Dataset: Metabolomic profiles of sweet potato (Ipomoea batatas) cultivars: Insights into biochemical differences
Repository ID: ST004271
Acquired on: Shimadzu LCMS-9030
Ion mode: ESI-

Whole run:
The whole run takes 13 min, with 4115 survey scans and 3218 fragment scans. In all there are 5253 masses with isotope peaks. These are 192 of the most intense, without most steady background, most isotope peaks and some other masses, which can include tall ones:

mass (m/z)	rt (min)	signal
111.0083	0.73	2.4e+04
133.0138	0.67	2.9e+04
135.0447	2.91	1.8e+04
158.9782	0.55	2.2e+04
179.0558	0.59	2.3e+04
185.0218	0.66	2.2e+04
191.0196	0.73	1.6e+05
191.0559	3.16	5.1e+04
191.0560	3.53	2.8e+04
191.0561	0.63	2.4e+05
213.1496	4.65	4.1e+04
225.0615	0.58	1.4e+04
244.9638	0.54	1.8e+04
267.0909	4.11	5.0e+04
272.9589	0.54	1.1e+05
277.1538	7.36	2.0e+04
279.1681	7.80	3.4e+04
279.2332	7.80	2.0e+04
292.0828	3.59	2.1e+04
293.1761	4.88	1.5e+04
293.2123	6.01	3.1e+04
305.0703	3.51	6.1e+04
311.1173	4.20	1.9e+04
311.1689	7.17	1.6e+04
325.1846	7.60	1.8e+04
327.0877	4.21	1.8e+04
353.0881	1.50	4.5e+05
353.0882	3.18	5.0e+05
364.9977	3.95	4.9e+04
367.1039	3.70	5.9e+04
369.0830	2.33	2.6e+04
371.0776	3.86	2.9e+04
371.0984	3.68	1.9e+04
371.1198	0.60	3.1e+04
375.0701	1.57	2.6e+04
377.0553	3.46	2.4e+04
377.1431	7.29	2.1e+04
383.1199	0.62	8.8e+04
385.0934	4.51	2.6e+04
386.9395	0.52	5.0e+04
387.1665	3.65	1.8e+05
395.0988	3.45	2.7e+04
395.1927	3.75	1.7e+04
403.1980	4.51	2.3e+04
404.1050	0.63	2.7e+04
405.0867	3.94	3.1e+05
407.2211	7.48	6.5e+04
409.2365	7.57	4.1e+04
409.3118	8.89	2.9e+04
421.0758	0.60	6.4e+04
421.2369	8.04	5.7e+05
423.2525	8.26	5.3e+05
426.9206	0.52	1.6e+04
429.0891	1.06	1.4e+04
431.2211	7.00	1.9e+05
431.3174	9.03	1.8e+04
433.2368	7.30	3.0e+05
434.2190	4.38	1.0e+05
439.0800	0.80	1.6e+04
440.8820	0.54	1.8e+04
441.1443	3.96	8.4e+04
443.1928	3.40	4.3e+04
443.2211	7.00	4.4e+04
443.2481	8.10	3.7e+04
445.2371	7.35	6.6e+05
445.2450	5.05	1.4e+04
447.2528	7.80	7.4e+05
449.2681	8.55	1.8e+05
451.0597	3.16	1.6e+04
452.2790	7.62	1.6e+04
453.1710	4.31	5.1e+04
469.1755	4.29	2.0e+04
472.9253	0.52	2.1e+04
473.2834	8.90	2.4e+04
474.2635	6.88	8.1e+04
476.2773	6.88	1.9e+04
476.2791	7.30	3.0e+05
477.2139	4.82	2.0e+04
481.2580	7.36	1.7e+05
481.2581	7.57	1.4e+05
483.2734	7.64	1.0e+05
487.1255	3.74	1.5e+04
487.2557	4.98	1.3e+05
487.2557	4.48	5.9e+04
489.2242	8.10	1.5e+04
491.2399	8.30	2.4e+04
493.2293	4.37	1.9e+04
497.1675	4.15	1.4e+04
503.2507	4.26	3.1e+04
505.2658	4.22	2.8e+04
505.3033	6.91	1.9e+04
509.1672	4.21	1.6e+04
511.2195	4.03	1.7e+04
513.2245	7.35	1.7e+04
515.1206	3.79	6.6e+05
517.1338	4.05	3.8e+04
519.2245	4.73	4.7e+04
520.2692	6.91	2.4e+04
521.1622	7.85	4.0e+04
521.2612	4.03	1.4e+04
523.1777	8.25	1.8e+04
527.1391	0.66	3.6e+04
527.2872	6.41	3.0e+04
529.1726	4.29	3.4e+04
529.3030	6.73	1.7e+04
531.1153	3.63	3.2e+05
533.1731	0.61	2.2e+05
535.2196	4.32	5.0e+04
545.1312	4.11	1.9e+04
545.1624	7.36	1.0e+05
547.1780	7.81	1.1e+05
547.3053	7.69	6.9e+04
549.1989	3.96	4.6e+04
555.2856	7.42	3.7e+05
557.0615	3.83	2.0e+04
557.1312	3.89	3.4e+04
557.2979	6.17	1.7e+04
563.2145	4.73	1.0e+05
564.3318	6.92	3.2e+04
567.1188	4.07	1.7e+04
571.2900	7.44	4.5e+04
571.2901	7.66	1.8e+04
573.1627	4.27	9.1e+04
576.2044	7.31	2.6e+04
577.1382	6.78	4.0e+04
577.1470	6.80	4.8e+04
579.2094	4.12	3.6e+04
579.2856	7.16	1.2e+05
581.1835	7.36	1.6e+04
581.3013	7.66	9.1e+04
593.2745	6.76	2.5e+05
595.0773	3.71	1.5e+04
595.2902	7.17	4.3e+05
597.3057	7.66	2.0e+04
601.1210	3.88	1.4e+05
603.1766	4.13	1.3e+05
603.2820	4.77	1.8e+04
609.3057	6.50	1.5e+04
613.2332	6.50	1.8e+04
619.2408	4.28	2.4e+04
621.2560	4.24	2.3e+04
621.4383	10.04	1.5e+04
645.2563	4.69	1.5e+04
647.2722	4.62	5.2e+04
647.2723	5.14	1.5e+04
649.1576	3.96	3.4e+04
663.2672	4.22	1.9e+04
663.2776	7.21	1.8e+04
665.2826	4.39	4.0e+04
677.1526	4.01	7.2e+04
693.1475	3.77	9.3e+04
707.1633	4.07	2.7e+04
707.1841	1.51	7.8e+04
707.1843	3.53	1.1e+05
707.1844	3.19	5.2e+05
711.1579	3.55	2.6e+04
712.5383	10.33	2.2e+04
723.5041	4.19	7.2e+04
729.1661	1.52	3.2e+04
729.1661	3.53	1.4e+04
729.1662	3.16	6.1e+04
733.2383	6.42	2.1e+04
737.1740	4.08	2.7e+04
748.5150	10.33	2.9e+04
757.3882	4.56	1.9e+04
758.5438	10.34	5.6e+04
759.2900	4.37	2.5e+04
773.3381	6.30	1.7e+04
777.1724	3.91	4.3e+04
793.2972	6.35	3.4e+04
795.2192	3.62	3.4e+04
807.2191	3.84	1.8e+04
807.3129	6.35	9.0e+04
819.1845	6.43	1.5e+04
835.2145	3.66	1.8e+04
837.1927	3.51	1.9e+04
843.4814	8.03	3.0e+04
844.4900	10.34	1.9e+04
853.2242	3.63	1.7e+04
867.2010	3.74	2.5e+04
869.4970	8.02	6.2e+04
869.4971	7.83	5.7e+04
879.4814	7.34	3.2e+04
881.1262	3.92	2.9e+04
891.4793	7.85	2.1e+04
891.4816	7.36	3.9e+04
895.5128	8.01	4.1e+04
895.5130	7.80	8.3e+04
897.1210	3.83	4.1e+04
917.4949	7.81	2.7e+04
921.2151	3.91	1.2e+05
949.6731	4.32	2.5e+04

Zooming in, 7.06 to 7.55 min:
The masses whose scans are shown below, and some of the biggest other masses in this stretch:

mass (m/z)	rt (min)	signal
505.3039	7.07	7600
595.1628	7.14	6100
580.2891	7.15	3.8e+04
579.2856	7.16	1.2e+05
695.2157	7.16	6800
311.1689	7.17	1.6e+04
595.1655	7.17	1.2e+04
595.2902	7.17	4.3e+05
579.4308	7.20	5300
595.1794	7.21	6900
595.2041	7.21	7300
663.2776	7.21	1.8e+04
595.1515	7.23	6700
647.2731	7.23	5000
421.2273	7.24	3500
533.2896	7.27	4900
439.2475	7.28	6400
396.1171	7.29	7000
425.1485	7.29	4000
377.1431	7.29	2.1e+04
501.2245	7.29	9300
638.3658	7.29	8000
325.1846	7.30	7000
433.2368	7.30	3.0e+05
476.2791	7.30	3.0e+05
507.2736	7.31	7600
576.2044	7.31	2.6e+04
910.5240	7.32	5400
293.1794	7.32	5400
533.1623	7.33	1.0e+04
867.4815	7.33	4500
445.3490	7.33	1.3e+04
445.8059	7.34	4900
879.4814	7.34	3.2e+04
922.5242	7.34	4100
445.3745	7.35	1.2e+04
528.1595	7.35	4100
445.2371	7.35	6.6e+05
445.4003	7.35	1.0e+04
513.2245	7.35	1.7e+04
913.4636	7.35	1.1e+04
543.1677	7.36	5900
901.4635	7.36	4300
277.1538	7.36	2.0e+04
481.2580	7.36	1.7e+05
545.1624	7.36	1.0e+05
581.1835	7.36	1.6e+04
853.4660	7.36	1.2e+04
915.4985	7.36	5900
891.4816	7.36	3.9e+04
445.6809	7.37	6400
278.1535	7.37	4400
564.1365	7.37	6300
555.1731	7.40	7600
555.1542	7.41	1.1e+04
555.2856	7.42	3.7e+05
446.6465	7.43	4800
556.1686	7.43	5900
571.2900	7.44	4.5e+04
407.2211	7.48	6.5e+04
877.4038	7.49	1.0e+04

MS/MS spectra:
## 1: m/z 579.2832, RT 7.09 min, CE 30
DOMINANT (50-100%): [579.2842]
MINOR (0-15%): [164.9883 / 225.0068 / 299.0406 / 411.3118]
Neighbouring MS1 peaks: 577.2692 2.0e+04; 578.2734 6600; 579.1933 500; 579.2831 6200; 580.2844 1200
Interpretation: A weak lead: SQMG 18:2, C27H48O11S, [M-H]-. (p = 0.70).
Peak assignments: 225.0068: C6H9O7S-; 299.0406: C12H11O9-; 411.3118: C24H43O5- (loss of C3H4O6S); 579.2842: C27H47O11S- (precursor)

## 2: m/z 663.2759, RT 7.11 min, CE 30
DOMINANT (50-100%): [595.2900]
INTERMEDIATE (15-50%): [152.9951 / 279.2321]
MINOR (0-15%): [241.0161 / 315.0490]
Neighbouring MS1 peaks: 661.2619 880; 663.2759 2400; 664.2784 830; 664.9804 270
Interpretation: Probably LPI 18:2, C27H49O12P, as [M-H+HCOONa]-. Another ion of the same compound would help confirm this. (p = 0.85).
Peak assignments: 279.2321: C18H31O2-; 595.2900: C27H48O12P- (loss of CHNaO2)

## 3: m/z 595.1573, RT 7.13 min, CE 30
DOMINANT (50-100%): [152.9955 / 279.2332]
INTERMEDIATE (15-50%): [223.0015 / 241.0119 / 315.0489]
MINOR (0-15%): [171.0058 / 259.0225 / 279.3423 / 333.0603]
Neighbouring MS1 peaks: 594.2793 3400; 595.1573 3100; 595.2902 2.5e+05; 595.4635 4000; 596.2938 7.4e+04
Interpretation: Formula candidates: C27H32O13P- 0.41. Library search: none. The spectrum may be mixed.

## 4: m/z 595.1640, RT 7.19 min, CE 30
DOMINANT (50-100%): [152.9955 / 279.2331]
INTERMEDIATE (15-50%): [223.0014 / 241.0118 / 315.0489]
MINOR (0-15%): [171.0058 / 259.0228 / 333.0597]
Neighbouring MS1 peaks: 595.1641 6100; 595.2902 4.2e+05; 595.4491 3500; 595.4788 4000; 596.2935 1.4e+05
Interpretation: Formula candidates: C20H36O18P- 0.56. If right, neutral C20H37O18P, [M-H]-. If C20H36O18P-: peaks explained: 241.0118 C6H10O8P-, 223.0014 C6H8O7P-, 152.9955 C3H6O5P-. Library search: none. The spectrum may be mixed.

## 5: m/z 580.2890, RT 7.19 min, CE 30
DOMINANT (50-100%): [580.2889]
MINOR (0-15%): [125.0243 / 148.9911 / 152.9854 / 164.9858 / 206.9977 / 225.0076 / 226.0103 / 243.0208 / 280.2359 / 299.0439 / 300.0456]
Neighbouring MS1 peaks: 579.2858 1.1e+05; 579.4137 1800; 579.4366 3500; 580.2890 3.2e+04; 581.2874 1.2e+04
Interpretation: A weak lead: SQMG 18:2, C27H48O11S, [M-H]-. What was isolated is the M+1 isotope of that ion. (p = 0.68)

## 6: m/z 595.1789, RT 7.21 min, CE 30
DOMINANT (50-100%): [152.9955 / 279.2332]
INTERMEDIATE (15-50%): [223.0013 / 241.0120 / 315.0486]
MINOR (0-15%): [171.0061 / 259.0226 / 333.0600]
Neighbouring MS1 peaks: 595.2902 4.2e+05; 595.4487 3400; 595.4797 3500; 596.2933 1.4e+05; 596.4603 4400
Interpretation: Formula candidates: C24H36O15P- 0.47. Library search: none. The spectrum may be mixed.

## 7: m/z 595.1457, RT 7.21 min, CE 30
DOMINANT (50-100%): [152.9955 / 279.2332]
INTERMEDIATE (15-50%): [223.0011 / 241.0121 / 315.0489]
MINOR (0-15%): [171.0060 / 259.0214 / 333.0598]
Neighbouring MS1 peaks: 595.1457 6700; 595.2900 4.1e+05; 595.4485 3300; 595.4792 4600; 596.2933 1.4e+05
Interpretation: Formula candidates: C23H32O16P- 0.28. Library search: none. The spectrum may be mixed.

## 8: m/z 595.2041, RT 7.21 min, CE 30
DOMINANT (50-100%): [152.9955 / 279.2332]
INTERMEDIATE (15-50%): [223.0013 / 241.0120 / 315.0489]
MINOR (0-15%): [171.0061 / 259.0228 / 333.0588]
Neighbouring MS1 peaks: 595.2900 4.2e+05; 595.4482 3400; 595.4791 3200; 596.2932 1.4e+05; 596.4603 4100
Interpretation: Formula candidates: C21H40O17P- 0.25. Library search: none. The spectrum may be mixed.

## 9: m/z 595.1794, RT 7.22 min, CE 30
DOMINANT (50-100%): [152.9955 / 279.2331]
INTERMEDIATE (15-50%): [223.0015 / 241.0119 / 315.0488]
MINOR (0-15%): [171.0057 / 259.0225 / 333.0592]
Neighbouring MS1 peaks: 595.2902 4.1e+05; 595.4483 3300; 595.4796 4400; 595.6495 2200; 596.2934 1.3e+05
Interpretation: Formula candidates: C24H36O15P- 0.54. If right, neutral C24H37O15P, [M-H]-. If C24H36O15P-: peaks explained: 279.2331 C18H31O2-, 241.0119 C6H10O8P-, 223.0015 C6H8O7P-, 152.9955 C3H6O5P-. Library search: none. The spectrum may be mixed.

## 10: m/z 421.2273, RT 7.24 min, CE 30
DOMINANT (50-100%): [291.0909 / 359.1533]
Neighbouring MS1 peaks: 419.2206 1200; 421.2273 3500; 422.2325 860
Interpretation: Ion formula probably C20H37O7S-. (p = 0.81). Class: Fatty Acyls.
Peak assignments: 291.0909: C12H19O6S- (loss of C8H18O); 359.1533: C17H27O6S-

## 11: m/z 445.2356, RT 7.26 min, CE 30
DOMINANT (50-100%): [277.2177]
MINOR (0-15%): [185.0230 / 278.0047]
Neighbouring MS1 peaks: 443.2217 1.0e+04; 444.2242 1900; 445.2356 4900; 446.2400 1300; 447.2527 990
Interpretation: Composition C22H38O7P-; not identified further. Another ion of the same compound would help confirm this. (p = 0.92).
Peak assignments: 277.2177: C18H29O2- (loss of C4H9O5P)

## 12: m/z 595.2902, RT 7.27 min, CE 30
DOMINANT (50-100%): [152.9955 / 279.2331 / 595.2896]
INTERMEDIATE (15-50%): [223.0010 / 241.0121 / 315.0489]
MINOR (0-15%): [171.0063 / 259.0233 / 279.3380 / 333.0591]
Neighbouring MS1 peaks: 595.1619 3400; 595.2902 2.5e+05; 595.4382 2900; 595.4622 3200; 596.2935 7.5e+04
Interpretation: Elutes with scan 2, and together they fit one molecule, C27H49O12P, as [M-H+HCOONa]- there and [M-H]- here. lysophosphatidylinositol; LPI 18:2; C27H49O12P; [M-H]-. The chain is known only by its carbons and double bonds.
Peak assignments: 152.9955: C3H6O5P-; 223.0010: C6H8O7P-; 241.0121: C6H10O8P-; 279.2331: C18H31O2-; 595.2896: C27H48O12P- (precursor)

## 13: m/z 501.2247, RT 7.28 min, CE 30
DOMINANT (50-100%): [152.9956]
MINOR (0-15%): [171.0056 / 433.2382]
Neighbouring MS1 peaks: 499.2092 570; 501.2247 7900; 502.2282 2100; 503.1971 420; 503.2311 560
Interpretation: Probably LPA 18:2, C21H39O7P, as [M-H+HCOONa]-. Another ion of the same compound would help confirm this. (p = 0.78)

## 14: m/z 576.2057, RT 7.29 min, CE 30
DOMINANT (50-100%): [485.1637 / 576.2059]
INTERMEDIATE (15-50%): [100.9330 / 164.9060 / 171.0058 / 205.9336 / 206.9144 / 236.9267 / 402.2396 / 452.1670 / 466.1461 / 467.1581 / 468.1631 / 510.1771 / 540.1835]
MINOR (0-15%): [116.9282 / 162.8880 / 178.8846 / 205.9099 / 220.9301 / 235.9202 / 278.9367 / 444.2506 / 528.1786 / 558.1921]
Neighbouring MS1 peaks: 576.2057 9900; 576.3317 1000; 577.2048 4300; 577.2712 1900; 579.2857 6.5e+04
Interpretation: Precursor loses H2O to 558.1921, 2 H2O to 540.1835. No confident formula. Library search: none.

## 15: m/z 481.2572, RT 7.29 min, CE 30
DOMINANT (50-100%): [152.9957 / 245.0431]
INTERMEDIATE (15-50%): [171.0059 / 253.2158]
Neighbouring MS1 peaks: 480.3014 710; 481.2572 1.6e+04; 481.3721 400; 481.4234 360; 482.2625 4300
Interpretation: A weak lead: LPG 16:1, C22H43O9P, [M-H]-. (p = 0.52).
Peak assignments: 152.9957: C3H6O5P-; 171.0059: C3H8O6P-; 245.0431: C6H14O8P-; 253.2158: C16H29O2-

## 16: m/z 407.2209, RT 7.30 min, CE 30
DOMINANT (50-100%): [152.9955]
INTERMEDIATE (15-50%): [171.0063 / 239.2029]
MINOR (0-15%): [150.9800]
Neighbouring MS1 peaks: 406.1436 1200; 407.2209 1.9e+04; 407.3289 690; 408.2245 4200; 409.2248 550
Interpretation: Probably LPA 16:1, C19H37O7P, as [M-H]-. (p = 0.83).
Peak assignments: 150.9800: C3H4O5P-; 152.9955: C3H6O5P-; 171.0063: C3H8O6P-

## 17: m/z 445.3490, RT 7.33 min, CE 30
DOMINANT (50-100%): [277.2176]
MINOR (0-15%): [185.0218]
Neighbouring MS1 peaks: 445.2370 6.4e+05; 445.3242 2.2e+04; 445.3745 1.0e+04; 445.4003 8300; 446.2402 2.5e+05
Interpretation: Likely multiply charged ion. Another ion of the same compound would help confirm this. (p = 0.90) The spectrum may be mixed.

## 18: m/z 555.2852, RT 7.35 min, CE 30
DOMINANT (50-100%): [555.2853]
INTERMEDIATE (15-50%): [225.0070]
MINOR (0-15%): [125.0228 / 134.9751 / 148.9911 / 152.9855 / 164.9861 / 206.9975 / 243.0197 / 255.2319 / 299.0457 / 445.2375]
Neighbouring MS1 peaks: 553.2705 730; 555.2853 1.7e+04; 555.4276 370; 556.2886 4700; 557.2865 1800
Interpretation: Likely formula C25H48O11S ([M-H]-, ion C25H47O11S-). (p = 0.99). Class: Glycerolipids.
Peak assignments: 134.9751: C3H3O4S-; 148.9911: C4H5O4S-; 152.9855: C3H5O5S-; 164.9861: C4H5O5S-; 206.9975: C6H7O6S-; 225.0070: C6H9O7S-; 255.2319: C16H31O2-; 555.2853: C25H47O11S- (precursor)

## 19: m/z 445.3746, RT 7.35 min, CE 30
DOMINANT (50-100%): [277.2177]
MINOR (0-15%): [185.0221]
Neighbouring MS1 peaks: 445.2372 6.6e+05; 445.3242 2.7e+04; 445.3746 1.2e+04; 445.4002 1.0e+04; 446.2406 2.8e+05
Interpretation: Likely multiply charged ion. Another ion of the same compound would help confirm this. (p = 0.90) The spectrum may be mixed.

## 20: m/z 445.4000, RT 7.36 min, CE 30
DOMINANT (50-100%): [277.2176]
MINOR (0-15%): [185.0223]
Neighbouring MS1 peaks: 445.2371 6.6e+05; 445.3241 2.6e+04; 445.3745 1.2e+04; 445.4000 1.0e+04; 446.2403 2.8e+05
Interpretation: Likely multiply charged ion. Another ion of the same compound would help confirm this. (p = 0.90) The spectrum may be mixed.

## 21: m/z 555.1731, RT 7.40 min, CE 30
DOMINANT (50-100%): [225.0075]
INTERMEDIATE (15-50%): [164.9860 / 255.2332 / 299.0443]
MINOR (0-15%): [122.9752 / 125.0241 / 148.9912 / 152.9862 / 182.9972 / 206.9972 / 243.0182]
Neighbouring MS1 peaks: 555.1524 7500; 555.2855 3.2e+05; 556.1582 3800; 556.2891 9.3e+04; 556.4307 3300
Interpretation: Formula candidates: C26H35O9S2- 0.66. If right, neutral C26H36O9S2, [M-H]-. If C26H35O9S2-: fragments: 299.0443 C9H15O9S-, 243.0182 C6H11O8S-, 225.0075 C6H9O7S-, 206.9972 C6H7O6S-, 182.9972 C4H7O6S-, 164.9860 C4H5O5S-, 152.9862 C3H5O5S-, 148.9912 C4H5O4S-, 125.0241 C6H5O3-. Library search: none. The spectrum may be mixed.

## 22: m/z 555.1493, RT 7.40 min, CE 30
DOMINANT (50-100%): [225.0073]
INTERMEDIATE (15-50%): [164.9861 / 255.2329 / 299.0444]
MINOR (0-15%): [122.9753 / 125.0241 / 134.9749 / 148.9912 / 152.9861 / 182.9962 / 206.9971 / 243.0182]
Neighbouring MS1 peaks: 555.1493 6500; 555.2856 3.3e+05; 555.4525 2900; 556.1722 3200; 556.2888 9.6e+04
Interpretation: Fragments with one fitting formula: 125.0241 C6H5O3-. Formula candidates: C24H31N2O9S2- 0.09. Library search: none. The spectrum may be mixed.

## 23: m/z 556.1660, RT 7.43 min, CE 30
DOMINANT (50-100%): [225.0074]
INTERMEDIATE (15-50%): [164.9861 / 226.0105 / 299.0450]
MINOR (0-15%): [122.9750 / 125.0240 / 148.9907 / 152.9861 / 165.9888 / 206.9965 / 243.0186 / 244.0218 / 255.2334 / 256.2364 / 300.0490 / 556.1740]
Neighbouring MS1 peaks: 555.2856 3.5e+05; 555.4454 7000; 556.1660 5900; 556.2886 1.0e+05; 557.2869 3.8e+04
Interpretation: Formula candidates: C28H30NO9S- 0.22. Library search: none. The spectrum may be mixed.

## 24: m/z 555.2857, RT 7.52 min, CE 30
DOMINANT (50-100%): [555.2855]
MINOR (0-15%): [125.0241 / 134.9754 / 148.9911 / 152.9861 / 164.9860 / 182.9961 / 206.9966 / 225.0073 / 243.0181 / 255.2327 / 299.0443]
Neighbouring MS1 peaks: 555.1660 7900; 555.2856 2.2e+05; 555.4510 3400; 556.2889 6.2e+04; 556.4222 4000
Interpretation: Likely formula C25H48O11S ([M-H]-, ion C25H47O11S-). (p = 0.99). Class: Glycerolipids.
Peak assignments: 125.0241: C6H5O3-; 134.9754: C3H3O4S-; 148.9911: C4H5O4S-; 152.9861: C3H5O5S-; 164.9860: C4H5O5S-; 182.9961: C4H7O6S-; 206.9966: C6H7O6S-; 225.0073: C6H9O7S-; 243.0181: C6H11O8S-; 255.2327: C16H31O2-; 299.0443: C9H15O9S-; 555.2855: C25H47O11S- (precursor)

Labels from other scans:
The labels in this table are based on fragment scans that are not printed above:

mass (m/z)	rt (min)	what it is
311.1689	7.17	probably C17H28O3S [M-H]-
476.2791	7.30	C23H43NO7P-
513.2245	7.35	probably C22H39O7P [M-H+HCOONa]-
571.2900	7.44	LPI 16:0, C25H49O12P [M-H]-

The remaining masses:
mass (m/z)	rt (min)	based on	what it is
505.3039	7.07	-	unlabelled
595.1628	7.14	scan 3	unlabelled
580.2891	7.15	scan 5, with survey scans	probably an isotope peak of 579.2856
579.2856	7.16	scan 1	tentatively SQMG 18:2, C27H48O11S [M-H]-
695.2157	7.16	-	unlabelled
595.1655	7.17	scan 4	unlabelled
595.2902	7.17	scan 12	LPI 18:2, C27H49O12P [M-H]-
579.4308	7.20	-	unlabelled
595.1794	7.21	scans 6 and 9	unlabelled
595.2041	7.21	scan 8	unlabelled
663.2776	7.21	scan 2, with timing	probably [M-H+HCOONa]- of the molecule that gives 595.2902 (LPI 18:2)
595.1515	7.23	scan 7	unlabelled
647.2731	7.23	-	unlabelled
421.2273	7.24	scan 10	tentatively C20H37O7S-
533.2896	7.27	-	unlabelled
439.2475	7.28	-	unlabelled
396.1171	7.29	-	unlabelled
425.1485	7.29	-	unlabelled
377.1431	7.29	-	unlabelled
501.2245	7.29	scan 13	likely LPA 18:2, C21H39O7P [M-H+HCOONa]-
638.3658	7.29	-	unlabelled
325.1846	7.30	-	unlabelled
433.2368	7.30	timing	probably [M-H]- of the molecule that gives 501.2245 (likely LPA 18:2)
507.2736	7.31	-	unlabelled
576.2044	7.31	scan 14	unlabelled
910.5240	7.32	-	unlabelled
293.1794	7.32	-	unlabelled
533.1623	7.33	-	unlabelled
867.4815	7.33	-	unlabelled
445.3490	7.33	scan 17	probably a multiply charged ion
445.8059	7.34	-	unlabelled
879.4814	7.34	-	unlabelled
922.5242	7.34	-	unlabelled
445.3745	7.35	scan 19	probably a multiply charged ion
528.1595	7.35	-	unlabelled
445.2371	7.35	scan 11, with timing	probably [M-H]- of the molecule that gives 513.2245 (C22H39O7P)
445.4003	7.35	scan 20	probably a multiply charged ion
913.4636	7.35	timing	probably [2M+Na-2H]- of the molecule that gives 513.2245 (C22H39O7P)
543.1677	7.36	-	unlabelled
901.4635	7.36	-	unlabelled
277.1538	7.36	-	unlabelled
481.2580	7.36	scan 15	tentatively LPG 16:1, C22H43O9P [M-H]-
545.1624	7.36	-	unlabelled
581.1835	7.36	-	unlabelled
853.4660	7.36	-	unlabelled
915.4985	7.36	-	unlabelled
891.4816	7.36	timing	probably [2M-H]- of the molecule that gives 513.2245 (C22H39O7P)
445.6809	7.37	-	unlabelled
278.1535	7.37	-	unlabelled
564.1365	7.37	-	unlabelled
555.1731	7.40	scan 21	unlabelled
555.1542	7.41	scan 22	unlabelled
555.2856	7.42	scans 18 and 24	probably C25H48O11S [M-H]-
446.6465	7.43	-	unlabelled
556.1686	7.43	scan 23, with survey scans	probably an isotope peak of 555.1655
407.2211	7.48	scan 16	likely LPA 16:1, C19H37O7P [M-H]-
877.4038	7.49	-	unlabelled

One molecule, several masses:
- At 7.17 min, 2 masses probably come from one molecule, LPI 18:2 (C27H49O12P): 595.2902 [M-H]- and 663.2776 [M-H+HCOONa]-.
- At 7.29 min, 2 masses probably come from one molecule, likely LPA 18:2 (C21H39O7P): 501.2245 [M-H+HCOONa]- and 433.2368 [M-H]-.
- At 7.35 min, 4 masses probably come from one molecule, C22H39O7P: 513.2245 [M-H+HCOONa]-, 445.2371 [M-H]-, 891.4816 [2M-H]- and 913.4636 [2M+Na-2H]-.